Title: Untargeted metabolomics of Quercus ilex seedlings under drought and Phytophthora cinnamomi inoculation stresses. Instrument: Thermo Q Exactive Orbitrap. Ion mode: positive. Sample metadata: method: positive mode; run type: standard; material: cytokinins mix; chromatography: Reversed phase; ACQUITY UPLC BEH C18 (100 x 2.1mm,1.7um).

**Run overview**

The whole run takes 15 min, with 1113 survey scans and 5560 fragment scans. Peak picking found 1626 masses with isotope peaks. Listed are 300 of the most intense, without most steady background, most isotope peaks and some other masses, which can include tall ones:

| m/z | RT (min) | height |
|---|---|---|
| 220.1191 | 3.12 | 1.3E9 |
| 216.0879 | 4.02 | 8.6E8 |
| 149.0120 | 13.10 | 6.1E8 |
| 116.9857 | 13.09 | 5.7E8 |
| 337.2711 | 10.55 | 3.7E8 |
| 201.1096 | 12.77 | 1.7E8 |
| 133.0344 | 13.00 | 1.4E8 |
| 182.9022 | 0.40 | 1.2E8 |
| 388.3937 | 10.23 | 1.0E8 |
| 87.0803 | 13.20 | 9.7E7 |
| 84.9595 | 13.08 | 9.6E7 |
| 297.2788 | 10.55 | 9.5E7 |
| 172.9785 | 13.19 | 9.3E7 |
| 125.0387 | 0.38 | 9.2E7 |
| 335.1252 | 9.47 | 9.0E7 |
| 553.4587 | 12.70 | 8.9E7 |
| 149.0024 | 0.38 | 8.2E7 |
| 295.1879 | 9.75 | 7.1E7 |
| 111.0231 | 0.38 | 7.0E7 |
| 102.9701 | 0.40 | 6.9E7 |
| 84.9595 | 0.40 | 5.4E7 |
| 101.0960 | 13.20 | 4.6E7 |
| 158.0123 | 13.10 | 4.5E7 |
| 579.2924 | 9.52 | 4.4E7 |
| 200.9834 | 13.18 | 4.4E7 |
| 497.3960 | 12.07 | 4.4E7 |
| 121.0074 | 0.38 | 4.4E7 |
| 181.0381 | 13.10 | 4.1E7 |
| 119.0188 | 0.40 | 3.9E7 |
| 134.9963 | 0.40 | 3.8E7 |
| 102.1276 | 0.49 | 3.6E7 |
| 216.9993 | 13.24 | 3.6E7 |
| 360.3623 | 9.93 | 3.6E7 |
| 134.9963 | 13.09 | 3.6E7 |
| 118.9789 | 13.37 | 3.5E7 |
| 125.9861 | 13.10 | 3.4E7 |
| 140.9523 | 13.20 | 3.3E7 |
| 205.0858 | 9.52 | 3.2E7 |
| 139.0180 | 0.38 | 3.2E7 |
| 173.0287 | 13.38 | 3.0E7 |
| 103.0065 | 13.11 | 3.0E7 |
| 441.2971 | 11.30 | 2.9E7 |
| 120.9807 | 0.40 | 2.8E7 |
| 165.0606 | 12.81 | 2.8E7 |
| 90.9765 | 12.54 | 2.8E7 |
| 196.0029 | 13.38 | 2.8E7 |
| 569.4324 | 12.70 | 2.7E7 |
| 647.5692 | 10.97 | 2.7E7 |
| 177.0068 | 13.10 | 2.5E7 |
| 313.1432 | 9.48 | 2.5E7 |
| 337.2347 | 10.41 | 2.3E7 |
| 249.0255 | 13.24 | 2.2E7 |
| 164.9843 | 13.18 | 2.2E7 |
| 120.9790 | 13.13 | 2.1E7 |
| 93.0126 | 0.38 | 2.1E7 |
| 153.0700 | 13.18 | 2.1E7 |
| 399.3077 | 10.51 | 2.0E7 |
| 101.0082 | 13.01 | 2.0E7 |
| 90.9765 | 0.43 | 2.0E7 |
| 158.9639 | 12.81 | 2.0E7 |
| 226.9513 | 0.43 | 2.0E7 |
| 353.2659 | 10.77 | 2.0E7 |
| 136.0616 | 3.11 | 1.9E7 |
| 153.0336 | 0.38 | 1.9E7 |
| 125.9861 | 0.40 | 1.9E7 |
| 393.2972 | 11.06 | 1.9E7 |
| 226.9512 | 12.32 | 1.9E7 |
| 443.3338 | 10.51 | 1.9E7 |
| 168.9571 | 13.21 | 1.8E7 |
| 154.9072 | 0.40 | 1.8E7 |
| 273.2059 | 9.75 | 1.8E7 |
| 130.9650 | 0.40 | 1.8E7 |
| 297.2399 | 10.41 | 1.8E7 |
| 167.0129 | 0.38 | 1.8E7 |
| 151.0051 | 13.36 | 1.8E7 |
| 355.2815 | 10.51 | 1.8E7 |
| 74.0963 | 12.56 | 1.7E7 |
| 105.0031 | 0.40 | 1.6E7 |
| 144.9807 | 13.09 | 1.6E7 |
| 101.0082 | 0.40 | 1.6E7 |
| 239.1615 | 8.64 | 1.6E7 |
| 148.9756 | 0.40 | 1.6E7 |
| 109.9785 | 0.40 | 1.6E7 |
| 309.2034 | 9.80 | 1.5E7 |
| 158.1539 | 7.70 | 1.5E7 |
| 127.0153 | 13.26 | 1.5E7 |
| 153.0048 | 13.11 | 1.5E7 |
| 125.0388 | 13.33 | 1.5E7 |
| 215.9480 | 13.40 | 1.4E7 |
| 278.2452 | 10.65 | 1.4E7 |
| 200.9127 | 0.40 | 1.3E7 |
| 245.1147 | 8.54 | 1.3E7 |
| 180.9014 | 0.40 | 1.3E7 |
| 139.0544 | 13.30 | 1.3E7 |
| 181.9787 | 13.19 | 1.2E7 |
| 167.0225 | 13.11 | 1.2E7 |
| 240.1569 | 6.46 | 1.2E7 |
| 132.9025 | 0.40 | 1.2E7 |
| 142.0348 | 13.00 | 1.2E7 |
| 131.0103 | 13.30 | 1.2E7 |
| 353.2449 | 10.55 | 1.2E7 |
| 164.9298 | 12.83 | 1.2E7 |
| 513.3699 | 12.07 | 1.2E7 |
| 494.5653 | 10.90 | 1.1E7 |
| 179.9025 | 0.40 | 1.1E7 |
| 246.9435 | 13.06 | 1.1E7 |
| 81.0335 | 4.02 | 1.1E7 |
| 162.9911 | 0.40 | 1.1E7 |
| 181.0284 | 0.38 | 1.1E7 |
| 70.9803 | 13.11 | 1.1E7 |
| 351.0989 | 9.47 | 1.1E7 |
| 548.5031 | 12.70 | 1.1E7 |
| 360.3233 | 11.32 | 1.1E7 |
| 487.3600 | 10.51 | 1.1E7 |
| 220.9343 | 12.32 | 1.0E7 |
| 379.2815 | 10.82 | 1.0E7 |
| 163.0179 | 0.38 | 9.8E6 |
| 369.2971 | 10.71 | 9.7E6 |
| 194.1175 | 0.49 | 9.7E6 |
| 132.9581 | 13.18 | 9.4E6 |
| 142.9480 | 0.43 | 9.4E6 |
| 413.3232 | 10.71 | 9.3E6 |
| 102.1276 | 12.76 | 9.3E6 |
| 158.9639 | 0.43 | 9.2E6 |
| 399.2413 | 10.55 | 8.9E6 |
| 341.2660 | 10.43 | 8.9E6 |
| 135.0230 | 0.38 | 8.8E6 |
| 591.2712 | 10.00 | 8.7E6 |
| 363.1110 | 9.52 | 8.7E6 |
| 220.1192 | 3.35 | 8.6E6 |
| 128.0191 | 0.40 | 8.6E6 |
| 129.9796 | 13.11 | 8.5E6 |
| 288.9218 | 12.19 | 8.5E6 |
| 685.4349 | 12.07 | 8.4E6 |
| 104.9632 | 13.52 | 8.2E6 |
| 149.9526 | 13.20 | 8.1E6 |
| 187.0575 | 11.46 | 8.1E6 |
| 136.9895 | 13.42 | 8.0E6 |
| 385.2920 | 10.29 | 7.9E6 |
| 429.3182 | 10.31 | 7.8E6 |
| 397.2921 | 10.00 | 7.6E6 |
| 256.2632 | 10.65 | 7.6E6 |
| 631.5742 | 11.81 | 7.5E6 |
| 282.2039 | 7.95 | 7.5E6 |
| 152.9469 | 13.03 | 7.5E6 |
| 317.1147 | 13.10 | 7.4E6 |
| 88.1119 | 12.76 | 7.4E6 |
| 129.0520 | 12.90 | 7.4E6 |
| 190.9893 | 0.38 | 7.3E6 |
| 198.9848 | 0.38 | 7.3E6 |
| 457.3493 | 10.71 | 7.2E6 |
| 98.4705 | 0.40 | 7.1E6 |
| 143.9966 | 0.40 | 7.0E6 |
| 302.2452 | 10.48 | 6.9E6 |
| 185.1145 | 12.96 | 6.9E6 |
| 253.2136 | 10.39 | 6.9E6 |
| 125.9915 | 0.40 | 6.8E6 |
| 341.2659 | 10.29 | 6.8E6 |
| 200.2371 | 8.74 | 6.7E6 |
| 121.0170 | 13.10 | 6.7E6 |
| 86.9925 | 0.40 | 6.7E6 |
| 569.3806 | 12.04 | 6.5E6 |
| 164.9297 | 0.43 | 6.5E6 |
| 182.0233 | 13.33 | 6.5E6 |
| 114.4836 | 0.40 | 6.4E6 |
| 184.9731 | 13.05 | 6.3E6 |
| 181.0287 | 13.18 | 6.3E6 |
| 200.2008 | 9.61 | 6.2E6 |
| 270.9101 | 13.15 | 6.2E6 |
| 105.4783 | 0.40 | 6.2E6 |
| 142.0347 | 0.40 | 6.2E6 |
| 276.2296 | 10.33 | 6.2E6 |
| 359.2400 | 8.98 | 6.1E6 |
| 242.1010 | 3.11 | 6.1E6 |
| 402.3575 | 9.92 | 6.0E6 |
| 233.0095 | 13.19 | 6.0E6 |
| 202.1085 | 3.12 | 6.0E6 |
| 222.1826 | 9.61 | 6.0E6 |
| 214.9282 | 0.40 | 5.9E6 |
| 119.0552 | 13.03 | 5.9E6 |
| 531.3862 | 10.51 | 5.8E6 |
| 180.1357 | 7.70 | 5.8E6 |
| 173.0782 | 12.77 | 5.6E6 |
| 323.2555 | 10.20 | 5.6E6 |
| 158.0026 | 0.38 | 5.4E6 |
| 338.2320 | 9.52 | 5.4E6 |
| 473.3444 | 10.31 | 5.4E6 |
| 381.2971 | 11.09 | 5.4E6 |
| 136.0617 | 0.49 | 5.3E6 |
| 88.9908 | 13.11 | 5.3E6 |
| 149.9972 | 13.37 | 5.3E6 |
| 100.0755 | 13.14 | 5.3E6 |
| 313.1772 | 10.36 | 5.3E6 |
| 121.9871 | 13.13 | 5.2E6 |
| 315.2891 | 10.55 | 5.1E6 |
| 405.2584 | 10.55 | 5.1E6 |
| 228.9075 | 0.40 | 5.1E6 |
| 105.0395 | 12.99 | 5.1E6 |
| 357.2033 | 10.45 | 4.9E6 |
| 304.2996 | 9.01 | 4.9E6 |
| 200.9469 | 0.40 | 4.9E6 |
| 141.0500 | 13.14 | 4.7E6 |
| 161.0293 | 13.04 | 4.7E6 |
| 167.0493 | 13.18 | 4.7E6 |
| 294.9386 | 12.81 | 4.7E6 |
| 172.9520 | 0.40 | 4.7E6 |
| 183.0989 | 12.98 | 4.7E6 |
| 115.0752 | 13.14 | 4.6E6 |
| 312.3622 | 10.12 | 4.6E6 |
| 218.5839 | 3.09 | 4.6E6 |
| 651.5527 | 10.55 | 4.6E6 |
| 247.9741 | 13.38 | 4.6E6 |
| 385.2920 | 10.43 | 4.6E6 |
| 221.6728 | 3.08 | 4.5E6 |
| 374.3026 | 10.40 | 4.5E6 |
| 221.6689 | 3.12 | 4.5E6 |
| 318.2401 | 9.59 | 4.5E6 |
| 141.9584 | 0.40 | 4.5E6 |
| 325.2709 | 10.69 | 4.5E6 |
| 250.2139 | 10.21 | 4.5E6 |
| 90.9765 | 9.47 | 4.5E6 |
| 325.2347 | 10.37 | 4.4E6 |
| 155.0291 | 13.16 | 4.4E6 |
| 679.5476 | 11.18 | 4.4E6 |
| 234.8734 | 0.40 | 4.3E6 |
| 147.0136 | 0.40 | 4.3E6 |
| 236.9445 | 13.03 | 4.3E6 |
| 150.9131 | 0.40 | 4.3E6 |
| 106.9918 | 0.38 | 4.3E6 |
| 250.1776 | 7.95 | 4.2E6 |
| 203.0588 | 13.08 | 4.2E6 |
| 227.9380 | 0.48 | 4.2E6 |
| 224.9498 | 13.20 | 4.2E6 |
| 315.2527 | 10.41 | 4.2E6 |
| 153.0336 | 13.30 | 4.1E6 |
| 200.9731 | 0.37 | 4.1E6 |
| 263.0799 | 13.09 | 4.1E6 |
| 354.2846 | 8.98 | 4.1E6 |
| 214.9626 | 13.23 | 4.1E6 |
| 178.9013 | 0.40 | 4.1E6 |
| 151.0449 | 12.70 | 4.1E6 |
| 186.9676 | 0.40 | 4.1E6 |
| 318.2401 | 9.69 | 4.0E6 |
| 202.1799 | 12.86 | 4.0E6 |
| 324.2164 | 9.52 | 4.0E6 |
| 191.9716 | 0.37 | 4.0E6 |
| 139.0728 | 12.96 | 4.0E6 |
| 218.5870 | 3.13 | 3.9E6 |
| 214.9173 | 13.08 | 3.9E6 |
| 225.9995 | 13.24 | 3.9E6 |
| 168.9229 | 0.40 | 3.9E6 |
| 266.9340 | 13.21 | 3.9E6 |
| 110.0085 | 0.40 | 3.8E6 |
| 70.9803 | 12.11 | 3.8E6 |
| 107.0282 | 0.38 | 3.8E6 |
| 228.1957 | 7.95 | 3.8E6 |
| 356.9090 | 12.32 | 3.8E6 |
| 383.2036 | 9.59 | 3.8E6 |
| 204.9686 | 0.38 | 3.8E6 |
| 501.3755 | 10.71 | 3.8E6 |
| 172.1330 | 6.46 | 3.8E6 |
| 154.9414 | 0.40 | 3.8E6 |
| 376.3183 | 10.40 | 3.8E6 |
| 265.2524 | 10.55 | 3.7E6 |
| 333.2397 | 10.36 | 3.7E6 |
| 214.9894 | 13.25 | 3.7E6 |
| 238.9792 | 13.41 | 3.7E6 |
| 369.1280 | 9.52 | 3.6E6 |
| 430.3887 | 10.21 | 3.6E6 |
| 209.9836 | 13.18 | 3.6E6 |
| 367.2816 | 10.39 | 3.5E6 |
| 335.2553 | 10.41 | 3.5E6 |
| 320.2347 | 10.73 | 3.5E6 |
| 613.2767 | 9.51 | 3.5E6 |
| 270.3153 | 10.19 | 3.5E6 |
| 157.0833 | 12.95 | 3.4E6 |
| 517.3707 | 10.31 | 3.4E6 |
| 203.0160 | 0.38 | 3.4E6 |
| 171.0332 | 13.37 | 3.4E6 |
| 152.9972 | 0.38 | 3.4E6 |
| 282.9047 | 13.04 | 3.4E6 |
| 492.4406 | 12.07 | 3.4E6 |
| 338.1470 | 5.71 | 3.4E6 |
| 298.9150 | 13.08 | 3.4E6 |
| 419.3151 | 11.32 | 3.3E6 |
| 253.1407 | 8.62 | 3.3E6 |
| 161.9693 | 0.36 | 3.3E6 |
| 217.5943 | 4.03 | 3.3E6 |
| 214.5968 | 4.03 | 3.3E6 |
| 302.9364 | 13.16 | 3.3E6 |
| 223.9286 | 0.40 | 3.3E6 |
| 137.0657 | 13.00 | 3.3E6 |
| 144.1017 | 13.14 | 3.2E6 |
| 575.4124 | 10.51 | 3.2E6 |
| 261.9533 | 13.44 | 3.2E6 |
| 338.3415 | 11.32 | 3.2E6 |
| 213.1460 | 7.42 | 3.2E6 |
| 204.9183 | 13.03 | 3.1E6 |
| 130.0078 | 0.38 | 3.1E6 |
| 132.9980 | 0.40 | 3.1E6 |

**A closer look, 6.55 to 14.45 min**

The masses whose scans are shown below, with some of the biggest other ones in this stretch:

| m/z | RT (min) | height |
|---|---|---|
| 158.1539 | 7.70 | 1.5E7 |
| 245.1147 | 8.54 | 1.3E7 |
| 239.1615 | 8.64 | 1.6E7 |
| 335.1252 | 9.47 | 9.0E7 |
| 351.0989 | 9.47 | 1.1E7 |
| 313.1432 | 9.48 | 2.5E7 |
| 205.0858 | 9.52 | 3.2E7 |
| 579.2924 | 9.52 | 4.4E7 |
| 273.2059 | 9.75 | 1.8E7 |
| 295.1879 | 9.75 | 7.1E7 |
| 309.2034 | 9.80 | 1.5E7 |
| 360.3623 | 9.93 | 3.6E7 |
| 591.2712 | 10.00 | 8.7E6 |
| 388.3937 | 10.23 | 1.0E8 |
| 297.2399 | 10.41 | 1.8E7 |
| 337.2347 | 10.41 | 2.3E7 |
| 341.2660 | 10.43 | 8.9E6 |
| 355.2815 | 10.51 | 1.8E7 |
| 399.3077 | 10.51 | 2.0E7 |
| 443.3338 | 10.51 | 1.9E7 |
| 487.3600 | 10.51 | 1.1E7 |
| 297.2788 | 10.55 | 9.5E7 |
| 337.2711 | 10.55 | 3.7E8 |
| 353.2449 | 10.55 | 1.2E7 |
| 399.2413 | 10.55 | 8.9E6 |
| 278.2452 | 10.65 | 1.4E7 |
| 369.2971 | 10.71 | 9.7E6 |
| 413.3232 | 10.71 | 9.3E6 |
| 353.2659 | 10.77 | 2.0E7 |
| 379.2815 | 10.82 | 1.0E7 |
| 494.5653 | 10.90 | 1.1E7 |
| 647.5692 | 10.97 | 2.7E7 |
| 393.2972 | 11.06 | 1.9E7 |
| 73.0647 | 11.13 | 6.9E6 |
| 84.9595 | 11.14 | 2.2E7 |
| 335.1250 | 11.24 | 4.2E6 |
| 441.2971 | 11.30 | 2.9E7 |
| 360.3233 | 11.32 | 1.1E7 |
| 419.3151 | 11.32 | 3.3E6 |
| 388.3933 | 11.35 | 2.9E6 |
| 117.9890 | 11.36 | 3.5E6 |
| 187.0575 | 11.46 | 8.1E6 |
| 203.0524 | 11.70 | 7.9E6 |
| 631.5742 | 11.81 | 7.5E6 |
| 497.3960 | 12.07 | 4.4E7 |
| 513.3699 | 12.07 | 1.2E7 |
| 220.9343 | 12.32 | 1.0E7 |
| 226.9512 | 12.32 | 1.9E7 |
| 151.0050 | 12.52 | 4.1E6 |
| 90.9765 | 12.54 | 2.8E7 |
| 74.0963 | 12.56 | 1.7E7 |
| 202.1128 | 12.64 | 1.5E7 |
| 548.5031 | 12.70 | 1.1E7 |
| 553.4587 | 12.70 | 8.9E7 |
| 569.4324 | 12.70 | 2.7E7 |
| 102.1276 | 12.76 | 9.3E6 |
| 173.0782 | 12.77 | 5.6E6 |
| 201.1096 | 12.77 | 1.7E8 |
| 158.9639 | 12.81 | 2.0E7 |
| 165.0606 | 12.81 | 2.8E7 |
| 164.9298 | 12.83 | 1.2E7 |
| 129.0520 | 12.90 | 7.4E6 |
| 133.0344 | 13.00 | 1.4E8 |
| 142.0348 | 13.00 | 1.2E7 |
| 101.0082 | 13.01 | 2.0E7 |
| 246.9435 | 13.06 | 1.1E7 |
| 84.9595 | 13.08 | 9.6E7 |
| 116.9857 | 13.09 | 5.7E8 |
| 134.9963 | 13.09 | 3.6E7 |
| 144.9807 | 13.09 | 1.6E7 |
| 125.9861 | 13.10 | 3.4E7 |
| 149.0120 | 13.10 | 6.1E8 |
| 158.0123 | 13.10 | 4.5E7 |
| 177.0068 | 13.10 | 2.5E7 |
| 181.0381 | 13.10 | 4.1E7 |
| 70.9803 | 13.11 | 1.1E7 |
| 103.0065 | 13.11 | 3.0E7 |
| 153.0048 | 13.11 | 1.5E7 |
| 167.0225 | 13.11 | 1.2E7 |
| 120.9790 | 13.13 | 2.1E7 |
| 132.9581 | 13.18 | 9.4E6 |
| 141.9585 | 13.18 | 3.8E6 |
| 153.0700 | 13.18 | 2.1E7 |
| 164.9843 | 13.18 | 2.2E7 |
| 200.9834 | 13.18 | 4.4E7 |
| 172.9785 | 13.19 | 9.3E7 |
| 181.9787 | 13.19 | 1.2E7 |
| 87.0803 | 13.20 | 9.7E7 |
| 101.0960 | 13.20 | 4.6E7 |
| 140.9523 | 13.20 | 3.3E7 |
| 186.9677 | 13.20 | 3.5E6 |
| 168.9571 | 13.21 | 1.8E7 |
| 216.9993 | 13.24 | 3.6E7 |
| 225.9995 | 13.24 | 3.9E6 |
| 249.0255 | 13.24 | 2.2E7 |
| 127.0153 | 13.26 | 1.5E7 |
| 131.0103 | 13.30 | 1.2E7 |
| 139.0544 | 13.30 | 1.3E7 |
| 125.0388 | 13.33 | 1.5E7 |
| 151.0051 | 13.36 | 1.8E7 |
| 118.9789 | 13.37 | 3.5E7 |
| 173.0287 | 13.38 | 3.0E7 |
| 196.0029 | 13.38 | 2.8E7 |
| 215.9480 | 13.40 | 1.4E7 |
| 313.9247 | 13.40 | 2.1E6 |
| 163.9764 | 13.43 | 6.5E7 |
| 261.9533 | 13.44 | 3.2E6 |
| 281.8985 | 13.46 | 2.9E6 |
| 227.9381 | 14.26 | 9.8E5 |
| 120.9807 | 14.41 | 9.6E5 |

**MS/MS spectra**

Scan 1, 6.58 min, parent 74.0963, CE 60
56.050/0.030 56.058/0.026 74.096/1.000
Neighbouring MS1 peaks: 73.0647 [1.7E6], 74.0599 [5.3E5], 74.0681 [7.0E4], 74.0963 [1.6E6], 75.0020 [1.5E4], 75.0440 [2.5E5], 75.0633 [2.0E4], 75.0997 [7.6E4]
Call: Composition C4H12N+; not identified further. This scan alone may not settle the call.

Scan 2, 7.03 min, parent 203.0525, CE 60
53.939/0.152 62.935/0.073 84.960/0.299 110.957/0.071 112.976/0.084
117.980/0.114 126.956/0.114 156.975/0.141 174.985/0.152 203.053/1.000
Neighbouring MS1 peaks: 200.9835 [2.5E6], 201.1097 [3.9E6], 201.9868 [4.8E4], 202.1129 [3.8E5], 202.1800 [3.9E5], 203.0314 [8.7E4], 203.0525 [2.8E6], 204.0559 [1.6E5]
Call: Likely inorganic or metal-containing ion.

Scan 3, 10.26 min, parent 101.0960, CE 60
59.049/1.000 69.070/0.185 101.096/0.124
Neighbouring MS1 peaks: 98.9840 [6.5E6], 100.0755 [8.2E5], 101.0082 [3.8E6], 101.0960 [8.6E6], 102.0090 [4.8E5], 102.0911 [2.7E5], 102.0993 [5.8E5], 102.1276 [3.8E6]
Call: Composition C6H13O+; not identified further. Class: Organooxygen compounds.
Assigned peaks: 101.096 precursor; 69.070 C5H9+ (loss of CH4O); 59.049 C3H7O+ (loss of C3H6)

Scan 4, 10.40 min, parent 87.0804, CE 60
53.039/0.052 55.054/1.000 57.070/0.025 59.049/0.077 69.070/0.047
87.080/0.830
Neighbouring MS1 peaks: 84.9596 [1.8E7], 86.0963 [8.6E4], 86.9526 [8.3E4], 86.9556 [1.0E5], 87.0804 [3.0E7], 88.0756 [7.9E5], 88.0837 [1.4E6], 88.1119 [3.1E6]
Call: Composition C5H11O+; not identified further. Class: Organooxygen compounds.
Assigned peaks: 87.080 precursor; 69.070 C5H9+ (loss of H2O); 59.049 C3H7O+ (loss of C2H4); 55.054 C4H7+ (loss of CH4O); 53.039 C4H5+

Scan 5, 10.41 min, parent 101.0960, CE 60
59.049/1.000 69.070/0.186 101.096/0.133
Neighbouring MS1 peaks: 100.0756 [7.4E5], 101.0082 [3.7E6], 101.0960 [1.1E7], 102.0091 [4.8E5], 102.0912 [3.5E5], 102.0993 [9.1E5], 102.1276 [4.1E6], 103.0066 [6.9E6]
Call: Composition C6H13O+; not identified further. Class: Organooxygen compounds.
Assigned peaks: 101.096 precursor; 69.070 C5H9+ (loss of CH4O); 59.049 C3H7O+ (loss of C3H6)

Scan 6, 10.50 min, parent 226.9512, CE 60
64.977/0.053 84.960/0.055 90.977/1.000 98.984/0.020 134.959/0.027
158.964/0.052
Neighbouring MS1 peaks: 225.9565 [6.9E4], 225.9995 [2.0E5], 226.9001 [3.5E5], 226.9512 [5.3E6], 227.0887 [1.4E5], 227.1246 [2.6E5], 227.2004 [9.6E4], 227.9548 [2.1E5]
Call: Likely salt cluster ion.

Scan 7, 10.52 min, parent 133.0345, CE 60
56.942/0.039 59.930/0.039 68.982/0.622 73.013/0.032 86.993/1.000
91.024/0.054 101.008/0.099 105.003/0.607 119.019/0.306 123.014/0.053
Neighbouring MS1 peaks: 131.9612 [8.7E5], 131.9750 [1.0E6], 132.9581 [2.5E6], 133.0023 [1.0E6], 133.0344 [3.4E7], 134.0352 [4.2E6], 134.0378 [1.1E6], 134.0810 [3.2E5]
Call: Likely magnesium adduct ion: MgC3H9O4+.

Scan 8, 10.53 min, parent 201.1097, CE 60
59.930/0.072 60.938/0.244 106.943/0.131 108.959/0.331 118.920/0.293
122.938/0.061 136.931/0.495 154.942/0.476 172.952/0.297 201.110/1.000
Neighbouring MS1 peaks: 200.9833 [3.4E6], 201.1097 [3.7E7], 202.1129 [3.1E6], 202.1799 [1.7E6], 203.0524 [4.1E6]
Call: Likely inorganic or metal-containing ion.

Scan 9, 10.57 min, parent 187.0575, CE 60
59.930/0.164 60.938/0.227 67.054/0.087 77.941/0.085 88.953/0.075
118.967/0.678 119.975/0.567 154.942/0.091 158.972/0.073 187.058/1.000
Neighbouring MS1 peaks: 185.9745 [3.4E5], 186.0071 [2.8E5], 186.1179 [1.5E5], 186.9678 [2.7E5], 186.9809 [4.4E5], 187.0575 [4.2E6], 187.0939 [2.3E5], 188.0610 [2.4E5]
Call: Likely inorganic or metal-containing ion.

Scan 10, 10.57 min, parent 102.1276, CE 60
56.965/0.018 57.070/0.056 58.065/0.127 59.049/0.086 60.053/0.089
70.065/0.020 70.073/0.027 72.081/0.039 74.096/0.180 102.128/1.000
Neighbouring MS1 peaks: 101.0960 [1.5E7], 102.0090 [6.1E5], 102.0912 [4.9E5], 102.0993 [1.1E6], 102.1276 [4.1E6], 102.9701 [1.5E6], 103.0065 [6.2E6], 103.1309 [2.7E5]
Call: [M+H]+ of C6H15N; best candidate, uncertain: Triethylamine, CCN(CC)CC. Class: Organonitrogen compounds.
Chance of each structure for C6H15N [M+H]+: Triethylamine, CCN(CC)CC (0.62); none of these (0.38)
Assigned peaks: 102.128 precursor; 74.096 C4H12N+ (loss of C2H4); 72.081 C4H10N+ (loss of C2H6); 58.065 C3H8N+ (loss of C3H8); 57.070 C4H9+ (loss of C2H7N)

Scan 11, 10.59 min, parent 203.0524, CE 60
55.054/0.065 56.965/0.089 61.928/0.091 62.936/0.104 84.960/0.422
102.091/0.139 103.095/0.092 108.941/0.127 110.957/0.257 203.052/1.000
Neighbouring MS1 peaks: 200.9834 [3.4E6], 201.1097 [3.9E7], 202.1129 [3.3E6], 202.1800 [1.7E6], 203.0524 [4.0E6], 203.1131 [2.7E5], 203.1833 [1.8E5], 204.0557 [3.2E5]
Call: Likely calcium adduct ion: CaC6H15N2OS+.

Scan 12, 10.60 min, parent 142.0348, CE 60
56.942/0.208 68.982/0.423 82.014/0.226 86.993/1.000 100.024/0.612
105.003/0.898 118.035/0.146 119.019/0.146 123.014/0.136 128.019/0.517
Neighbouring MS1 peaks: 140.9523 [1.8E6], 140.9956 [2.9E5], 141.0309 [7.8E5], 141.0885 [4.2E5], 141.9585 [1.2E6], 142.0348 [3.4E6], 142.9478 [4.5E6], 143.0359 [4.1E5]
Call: Losses from the precursor: C2H2O to 100.024, C2H4O2 to 82.014. Formula: undetermined. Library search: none.

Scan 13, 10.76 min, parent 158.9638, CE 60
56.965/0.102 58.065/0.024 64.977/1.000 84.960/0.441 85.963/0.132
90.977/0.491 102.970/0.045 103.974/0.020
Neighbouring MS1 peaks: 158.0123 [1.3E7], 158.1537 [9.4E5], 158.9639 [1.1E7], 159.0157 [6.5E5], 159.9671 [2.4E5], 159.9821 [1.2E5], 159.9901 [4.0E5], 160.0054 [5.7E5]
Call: Likely salt cluster ion.

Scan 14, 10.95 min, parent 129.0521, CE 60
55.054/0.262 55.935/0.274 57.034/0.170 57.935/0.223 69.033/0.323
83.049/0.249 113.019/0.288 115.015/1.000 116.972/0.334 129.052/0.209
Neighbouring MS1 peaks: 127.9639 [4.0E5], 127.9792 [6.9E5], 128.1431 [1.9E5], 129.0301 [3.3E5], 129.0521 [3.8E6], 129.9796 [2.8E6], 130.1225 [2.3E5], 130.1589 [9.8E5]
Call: Ion C4H10NaO3+, likely [M+Na]+ of C4H10O3; structure open. Much of the strong signal is not assigned to this ion.

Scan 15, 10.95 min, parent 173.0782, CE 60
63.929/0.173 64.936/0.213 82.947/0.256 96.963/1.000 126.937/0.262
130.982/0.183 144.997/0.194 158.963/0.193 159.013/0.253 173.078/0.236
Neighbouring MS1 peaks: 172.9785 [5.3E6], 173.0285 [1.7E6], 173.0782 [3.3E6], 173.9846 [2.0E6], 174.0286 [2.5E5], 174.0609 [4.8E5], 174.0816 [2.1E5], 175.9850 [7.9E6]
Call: Likely inorganic or metal-containing ion. The spectrum may be mixed.

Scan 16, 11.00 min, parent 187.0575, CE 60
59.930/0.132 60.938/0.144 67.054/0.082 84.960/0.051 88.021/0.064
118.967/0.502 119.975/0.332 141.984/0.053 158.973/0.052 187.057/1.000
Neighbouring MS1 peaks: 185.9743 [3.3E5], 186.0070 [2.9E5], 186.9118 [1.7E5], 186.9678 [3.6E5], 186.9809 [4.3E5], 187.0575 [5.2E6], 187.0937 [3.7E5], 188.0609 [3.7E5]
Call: Likely inorganic or metal-containing ion.

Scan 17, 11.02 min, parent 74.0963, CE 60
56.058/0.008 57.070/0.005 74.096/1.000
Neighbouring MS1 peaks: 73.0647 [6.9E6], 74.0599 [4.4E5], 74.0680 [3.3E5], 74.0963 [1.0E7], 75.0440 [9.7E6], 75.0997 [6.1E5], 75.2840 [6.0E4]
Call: Composition C4H12N+; not identified further. May be an in-source fragment.

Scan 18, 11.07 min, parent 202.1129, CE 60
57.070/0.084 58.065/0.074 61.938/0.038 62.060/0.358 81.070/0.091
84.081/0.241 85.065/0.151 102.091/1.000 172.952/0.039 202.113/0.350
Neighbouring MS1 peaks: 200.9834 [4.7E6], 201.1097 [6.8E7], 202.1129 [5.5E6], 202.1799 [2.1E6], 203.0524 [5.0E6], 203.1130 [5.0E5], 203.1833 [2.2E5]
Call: Formula: undetermined. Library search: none.

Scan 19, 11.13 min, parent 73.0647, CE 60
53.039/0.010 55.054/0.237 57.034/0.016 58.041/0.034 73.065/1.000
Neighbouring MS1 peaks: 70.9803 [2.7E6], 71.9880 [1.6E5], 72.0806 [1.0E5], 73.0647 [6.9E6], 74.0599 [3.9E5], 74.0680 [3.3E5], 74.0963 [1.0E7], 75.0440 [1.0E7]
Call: Ion C4H9O+, likely [M+H]+ of C4H8O; structure open. Class: Organooxygen compounds.
Chance of each structure for C4H8O [M+H]+: Butanone, CCC(C)=O (0.29); 2-methylpropanal, CC(C)C=O (0.11); none of these (0.60)
Assigned peaks: 73.065 precursor; 57.034 C3H5O+ (loss of CH4); 55.054 C4H7+ (loss of H2O)

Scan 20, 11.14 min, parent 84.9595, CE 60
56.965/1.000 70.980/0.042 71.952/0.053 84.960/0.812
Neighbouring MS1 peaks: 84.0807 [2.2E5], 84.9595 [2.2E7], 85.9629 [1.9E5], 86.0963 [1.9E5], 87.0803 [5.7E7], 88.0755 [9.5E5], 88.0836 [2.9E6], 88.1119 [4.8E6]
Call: Likely inorganic or metal-containing ion.

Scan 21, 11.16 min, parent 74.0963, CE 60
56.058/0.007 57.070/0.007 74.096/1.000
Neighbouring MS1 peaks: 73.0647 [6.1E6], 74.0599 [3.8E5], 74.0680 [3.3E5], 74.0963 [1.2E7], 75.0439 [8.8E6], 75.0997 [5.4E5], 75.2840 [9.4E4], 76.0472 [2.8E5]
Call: Composition C4H12N+; not identified further. May be an in-source fragment.

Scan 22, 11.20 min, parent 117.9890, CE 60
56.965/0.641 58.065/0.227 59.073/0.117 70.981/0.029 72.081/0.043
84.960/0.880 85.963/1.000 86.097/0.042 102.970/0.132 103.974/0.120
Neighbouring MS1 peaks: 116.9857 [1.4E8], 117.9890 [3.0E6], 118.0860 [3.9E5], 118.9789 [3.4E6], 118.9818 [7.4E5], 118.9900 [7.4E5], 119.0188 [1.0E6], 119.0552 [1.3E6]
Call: Likely inorganic or metal-containing ion.

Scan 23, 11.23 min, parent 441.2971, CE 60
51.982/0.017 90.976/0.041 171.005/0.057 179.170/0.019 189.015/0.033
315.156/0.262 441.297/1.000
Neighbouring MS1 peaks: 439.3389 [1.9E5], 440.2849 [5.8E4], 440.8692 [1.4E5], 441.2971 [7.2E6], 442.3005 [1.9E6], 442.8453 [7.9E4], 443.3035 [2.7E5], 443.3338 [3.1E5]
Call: [M+Na]+ of C26H42O4; a weak lead is Diisononyl phthalate, CC(C)CCCCCCOC(=O)c1ccccc1C(=O)OCCCCCCC(C)C or something close to it. Class: Benzene and substituted derivatives.
Assigned peaks: 441.297 precursor; 315.156 C17H24NaO4+; 189.015 C8H6NaO4+

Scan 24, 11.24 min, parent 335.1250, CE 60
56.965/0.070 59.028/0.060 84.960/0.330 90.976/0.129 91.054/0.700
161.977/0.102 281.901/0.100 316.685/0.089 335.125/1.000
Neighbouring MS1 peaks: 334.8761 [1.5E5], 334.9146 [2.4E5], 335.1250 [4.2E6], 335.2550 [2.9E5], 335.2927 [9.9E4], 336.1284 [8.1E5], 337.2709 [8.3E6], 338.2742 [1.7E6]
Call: Likely Benzyl butyl phthalate, CCCCOC(=O)c1ccccc1C(=O)OCc1ccccc1 or a close isomer (C19H20O4, [M+Na]+).

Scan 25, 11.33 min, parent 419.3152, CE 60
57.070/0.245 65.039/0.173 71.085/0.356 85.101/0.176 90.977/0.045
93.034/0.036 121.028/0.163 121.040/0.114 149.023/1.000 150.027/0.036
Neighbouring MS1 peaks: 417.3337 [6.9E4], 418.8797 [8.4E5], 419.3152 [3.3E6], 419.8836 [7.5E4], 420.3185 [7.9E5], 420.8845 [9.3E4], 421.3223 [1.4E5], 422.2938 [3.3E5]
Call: Appears at about the same time as scan 23, and together they fit one molecule, C26H42O4, as [M+Na]+ there and [M+H]+ here. Putatively Diisononyl phthalate (C26H42O4, [M+H]+): CC(C)CCCCCCOC(=O)c1ccccc1C(=O)OCCCCCCC(C)C No standard was run, so an isomer is possible.
Assigned peaks: 149.023 C8H5O3+; 121.028 C7H5O2+; 93.034 C6H5O+; 71.085 C5H11+; 65.039 C5H5+; 57.070 C4H9+

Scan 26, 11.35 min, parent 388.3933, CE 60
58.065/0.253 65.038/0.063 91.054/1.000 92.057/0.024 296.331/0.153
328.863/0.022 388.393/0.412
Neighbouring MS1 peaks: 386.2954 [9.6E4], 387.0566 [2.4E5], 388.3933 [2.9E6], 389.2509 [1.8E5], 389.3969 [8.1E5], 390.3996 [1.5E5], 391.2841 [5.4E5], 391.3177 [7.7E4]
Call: Composition C27H50N+; not identified further. Class: Benzene and substituted derivatives.
Assigned peaks: 388.393 precursor; 296.331 C20H42N+ (loss of C7H8); 91.054 C7H7+; 65.038 C5H5+; 58.065 C3H8N+

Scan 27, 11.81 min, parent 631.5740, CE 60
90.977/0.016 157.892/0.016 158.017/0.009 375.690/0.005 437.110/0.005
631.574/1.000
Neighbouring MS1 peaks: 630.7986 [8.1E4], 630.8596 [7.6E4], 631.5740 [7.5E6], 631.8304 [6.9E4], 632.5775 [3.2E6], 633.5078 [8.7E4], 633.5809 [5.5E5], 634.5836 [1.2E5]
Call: Likely inorganic or metal-containing ion.

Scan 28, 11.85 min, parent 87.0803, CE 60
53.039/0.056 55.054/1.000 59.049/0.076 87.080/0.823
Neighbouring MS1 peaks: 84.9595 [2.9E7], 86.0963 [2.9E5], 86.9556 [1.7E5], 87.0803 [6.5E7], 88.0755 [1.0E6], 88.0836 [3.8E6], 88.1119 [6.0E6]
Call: Composition C5H11O+; not identified further. Class: Organooxygen compounds.
Assigned peaks: 87.080 precursor; 59.049 C3H7O+ (loss of C2H4); 55.054 C4H7+ (loss of CH4O); 53.039 C4H5+

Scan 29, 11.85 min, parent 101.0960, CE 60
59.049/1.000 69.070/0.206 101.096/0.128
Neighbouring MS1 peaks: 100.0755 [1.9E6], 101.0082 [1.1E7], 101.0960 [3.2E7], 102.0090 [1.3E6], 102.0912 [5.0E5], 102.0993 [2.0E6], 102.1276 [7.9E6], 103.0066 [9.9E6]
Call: Composition C6H13O+; not identified further. Class: Organooxygen compounds.
Assigned peaks: 101.096 precursor; 69.070 C5H9+ (loss of CH4O); 59.049 C3H7O+ (loss of C3H6)

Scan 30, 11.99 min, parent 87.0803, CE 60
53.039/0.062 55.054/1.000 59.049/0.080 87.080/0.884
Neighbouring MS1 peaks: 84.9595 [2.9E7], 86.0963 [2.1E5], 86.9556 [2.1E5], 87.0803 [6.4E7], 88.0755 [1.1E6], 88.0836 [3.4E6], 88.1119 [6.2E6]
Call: Composition C5H11O+; not identified further. Class: Organooxygen compounds.
Assigned peaks: 87.080 precursor; 59.049 C3H7O+ (loss of C2H4); 55.054 C4H7+ (loss of CH4O); 53.039 C4H5+

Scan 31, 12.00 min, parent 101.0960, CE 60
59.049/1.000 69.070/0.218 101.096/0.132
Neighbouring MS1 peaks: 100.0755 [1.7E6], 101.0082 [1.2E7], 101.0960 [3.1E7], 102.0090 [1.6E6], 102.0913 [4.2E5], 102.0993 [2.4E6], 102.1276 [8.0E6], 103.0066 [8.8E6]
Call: Composition C6H13O+; not identified further.
Assigned peaks: 101.096 precursor; 69.070 C5H9+ (loss of CH4O); 59.049 C3H7O+ (loss of C3H6)

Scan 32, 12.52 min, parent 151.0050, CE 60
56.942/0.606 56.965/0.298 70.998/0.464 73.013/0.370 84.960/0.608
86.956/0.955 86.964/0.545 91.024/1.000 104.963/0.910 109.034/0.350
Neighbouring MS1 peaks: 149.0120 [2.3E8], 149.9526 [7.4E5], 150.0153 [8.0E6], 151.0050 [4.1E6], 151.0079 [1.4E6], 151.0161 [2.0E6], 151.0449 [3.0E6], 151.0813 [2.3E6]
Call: Likely inorganic or metal-containing ion. The spectrum may be mixed.

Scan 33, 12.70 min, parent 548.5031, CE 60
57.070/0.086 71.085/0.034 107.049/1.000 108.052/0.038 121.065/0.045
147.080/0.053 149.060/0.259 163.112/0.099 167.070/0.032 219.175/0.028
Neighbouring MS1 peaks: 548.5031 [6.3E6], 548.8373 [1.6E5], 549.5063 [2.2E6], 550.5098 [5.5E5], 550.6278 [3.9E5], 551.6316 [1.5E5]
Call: Composition C35H66NO3+; not identified further. Class: Fatty Acyls.
Assigned peaks: 163.112 C11H15O+; 149.060 C9H9O2+; 147.080 C10H11O+; 121.065 C8H9O+; 107.049 C7H7O+; 57.070 C4H9+

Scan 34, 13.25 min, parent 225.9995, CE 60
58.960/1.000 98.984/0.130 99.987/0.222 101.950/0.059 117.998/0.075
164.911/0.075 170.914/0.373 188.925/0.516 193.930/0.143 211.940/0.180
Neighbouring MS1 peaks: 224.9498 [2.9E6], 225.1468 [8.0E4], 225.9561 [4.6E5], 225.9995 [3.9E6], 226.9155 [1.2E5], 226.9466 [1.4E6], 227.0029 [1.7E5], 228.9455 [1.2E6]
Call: Likely inorganic or metal-containing ion.

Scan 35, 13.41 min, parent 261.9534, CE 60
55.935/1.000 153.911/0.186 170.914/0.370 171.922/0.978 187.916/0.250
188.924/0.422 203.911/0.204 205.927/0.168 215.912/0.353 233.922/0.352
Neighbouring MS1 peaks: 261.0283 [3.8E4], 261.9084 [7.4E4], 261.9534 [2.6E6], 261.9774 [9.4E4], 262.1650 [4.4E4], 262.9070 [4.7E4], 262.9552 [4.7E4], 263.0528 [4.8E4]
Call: Likely inorganic or metal-containing ion.

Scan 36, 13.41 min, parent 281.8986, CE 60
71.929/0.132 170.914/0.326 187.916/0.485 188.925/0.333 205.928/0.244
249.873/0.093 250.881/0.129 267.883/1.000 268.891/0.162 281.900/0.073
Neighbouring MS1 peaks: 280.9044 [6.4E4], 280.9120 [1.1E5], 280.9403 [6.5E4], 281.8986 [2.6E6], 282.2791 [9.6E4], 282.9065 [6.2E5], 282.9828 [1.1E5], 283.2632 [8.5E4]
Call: Likely inorganic or metal-containing ion.

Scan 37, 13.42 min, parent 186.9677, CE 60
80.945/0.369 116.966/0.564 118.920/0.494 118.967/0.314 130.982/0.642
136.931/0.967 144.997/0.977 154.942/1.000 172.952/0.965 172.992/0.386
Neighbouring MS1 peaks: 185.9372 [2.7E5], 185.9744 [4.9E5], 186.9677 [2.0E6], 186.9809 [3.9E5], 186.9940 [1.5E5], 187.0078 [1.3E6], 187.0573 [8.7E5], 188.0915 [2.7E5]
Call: Likely inorganic or metal-containing ion. The spectrum may be mixed.

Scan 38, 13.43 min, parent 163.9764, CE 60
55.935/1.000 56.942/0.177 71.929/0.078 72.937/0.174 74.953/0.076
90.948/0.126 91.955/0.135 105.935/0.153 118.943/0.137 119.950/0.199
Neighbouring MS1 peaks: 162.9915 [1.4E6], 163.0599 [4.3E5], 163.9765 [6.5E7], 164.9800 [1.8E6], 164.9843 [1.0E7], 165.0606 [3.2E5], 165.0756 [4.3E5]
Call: Likely inorganic or metal-containing ion.

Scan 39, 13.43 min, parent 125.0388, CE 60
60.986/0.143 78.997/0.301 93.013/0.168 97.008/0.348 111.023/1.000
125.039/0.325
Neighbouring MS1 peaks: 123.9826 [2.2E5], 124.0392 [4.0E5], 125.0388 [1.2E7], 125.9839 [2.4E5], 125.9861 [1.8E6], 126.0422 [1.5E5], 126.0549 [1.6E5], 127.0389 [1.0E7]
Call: Likely aluminium adduct ion: AlC2H10O4+.

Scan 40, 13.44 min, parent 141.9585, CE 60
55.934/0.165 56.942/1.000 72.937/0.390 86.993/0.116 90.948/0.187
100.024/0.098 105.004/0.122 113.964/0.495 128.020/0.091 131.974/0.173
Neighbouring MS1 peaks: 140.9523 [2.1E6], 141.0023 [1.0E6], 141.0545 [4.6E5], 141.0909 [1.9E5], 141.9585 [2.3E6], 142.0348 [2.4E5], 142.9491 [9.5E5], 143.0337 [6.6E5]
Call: Likely inorganic or metal-containing ion.

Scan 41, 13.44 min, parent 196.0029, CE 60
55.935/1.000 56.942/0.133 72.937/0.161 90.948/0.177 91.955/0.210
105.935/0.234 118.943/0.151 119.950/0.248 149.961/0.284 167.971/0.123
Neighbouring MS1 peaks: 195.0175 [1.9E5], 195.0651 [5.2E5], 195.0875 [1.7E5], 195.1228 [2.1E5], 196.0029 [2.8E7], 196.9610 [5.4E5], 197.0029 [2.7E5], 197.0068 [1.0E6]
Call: Likely inorganic or metal-containing ion.

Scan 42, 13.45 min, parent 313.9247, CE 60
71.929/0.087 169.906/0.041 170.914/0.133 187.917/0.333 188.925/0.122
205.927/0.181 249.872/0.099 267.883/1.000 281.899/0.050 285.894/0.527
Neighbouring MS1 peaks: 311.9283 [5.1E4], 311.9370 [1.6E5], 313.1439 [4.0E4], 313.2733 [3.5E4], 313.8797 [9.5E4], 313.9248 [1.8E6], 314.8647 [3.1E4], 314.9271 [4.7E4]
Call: Likely inorganic or metal-containing ion.

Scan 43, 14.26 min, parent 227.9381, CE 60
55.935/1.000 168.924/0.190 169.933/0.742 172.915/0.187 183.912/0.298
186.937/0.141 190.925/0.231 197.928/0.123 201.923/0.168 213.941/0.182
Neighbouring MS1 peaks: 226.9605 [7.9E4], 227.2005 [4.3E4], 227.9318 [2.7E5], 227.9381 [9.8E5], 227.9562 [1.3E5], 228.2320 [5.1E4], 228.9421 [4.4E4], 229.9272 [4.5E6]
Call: Likely inorganic or metal-containing ion.

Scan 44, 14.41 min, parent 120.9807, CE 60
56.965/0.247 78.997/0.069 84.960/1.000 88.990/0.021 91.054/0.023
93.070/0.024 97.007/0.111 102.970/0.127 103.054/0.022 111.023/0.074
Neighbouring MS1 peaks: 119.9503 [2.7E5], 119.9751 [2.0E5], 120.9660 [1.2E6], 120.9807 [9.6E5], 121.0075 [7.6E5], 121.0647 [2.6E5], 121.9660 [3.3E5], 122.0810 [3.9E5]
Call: Likely calcium adduct ion: CaCH5O4+. The spectrum may be mixed.

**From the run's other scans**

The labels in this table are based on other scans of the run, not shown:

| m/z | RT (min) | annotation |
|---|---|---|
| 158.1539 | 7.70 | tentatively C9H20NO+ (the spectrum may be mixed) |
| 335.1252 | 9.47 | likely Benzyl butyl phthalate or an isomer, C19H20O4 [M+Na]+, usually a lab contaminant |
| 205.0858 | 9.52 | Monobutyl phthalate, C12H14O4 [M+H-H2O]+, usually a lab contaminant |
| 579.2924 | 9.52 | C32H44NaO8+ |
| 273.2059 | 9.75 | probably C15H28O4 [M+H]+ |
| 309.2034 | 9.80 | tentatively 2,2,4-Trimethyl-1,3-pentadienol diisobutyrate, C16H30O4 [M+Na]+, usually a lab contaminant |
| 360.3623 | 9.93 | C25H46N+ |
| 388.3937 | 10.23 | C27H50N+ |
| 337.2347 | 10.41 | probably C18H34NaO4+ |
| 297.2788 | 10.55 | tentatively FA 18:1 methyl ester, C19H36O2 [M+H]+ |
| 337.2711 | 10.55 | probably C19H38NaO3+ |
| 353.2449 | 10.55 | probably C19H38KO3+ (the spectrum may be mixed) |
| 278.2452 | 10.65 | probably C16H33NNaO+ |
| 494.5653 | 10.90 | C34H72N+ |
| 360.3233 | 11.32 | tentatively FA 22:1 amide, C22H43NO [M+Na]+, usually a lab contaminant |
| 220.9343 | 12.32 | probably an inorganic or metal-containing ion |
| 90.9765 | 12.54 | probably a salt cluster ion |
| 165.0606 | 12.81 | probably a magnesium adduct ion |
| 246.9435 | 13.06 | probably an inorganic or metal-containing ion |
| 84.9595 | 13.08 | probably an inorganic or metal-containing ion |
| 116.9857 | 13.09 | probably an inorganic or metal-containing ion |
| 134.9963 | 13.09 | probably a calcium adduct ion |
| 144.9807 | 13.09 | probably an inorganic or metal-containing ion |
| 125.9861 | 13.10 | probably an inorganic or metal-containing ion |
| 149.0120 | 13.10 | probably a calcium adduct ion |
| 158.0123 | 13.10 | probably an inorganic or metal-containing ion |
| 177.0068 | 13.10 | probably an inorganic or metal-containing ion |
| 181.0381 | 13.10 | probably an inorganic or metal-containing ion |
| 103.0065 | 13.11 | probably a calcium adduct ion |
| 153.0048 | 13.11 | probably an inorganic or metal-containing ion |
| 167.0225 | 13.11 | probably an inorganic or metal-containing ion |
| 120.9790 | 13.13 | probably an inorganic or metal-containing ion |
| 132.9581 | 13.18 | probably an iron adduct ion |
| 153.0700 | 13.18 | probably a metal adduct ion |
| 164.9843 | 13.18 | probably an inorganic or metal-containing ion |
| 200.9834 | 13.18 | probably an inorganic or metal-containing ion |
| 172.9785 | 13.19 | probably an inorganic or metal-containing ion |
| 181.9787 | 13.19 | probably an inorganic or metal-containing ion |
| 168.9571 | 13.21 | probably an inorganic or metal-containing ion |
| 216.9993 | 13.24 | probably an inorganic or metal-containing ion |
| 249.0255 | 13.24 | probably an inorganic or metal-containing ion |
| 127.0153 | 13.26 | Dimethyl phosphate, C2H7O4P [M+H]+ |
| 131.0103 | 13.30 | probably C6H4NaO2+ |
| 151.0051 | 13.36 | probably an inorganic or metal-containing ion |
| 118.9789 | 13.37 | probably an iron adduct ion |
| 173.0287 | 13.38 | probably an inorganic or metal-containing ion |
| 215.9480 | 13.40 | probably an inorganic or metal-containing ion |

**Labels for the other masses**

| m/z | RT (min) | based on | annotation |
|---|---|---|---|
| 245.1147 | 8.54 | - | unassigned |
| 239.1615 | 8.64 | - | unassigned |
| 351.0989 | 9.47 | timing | probably [M+K]+ of the molecule that gives 335.1252 (likely Benzyl butyl phthalate or an isomer), usually a lab contaminant |
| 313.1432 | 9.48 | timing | probably [M+H]+ of the molecule that gives 335.1252 (likely Benzyl butyl phthalate or an isomer), usually a lab contaminant |
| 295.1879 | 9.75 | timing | probably [M+Na]+ of the molecule that gives 273.2059 (C15H28O4) |
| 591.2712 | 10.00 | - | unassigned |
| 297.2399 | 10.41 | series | likely a PEG-type polymer or detergent, one of a series with steps of C2H4O |
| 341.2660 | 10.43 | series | likely a PEG-type polymer or detergent, one of a series with steps of C2H4O |
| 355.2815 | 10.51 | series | likely a PEG-type polymer or detergent, one of a series with steps of C2H4O |
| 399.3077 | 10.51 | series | likely a PEG-type polymer or detergent, one of a series with steps of C2H4O |
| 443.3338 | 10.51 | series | likely a PEG-type polymer or detergent, one of a series with steps of C2H4O |
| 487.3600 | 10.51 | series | likely a PEG-type polymer or detergent, one of a series with steps of C2H4O |
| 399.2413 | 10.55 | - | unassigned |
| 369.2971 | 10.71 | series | likely a PEG-type polymer or detergent, one of a series with steps of C2H4O |
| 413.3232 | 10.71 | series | likely a PEG-type polymer or detergent, one of a series with steps of C2H4O |
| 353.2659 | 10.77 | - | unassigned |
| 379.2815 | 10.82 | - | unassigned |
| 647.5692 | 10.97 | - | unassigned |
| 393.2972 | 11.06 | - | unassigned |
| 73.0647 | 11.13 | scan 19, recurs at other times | probably C4H8O [M+H]+ (perhaps background, or a peak's tail) |
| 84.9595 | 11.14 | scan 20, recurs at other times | probably an inorganic or metal-containing ion (perhaps background, or a peak's tail) |
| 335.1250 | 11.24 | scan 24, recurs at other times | likely Benzyl butyl phthalate or an isomer, C19H20O4 [M+Na]+, usually a lab contaminant (perhaps background, or a peak's tail) |
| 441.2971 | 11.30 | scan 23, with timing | probably [M+Na]+ of the molecule that gives 419.3151 (putatively Diisononyl phthalate or an isomer), usually a lab contaminant |
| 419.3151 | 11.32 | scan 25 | putatively Diisononyl phthalate or an isomer, C26H42O4 [M+H]+, usually a lab contaminant |
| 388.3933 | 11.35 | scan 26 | C27H50N+ |
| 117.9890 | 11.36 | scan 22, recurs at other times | probably an inorganic or metal-containing ion (perhaps background, or a peak's tail) |
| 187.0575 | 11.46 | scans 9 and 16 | probably an inorganic or metal-containing ion |
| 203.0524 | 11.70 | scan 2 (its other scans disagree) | probably an inorganic or metal-containing ion |
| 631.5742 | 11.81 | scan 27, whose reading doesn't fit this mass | unassigned |
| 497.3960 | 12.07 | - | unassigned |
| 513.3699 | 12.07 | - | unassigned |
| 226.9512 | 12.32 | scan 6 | probably a salt cluster ion |
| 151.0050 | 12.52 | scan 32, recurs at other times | probably an inorganic or metal-containing ion (perhaps background, or a peak's tail) |
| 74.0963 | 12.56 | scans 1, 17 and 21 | probably C4H12N+ |
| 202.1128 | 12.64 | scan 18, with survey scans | probably an isotope peak of 201.1096 |
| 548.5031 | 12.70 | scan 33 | C35H66NO3+, which with 553.4587 and 569.4324 fits [M+NH4]+ of C35H62O3 |
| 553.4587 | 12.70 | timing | probably [M+Na]+ of the molecule that gives 548.5031 (C35H62O3) |
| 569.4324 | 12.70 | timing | probably [M+K]+ of the molecule that gives 548.5031 (C35H62O3) |
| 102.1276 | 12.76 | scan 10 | tentatively Triethylamine, C6H15N [M+H]+, usually a lab contaminant |
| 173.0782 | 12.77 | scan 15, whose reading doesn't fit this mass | unassigned |
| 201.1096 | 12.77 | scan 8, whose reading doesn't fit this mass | unassigned |
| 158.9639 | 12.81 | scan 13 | probably a salt cluster ion |
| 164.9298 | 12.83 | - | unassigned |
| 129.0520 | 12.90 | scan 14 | probably C4H10O3 [M+Na]+ (the spectrum may be mixed) |
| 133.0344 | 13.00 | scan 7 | probably a magnesium adduct ion |
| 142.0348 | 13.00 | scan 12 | unassigned |
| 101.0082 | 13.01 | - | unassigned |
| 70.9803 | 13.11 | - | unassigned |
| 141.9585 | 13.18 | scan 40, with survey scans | probably an isotope peak of 140.9523 |
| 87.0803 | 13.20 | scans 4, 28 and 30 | C5H11O+ |
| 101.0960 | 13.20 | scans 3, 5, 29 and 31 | C6H13O+ |
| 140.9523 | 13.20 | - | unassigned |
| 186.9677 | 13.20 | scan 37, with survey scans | probably an isotope peak of 184.9731 |
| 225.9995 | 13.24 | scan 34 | probably an inorganic or metal-containing ion |
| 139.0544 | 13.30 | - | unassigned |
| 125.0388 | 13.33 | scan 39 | probably an aluminium adduct ion |
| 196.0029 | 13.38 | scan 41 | probably an inorganic or metal-containing ion |
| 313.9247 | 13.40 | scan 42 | probably an inorganic or metal-containing ion |
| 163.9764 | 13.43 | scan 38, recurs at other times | probably an inorganic or metal-containing ion (perhaps background, or a peak's tail) |
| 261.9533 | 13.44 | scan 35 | probably an inorganic or metal-containing ion |
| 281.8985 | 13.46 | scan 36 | probably an inorganic or metal-containing ion |
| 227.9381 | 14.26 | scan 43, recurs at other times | probably an inorganic or metal-containing ion (perhaps background, or a peak's tail) |
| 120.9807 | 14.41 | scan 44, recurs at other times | probably a calcium adduct ion (perhaps background, or a peak's tail) |

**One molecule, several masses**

- At 9.47 min, 3 masses probably come from one molecule, likely Benzyl butyl phthalate or an isomer (C19H20O4), usually a lab contaminant: 335.1252 [M+Na]+, 313.1432 [M+H]+ and 351.0989 [M+K]+.
- At 9.75 min, 2 masses probably come from one molecule, C15H28O4: 273.2059 [M+H]+ and 295.1879 [M+Na]+.
- At 11.32 min, 2 masses probably come from one molecule, putatively Diisononyl phthalate or an isomer (C26H42O4), usually a lab contaminant: 419.3151 [M+H]+ and 441.2971 [M+Na]+.
- At 12.70 min, 3 masses probably come from one molecule, C35H62O3: 548.5031 [M+NH4]+, 553.4587 [M+Na]+ and 569.4324 [M+K]+.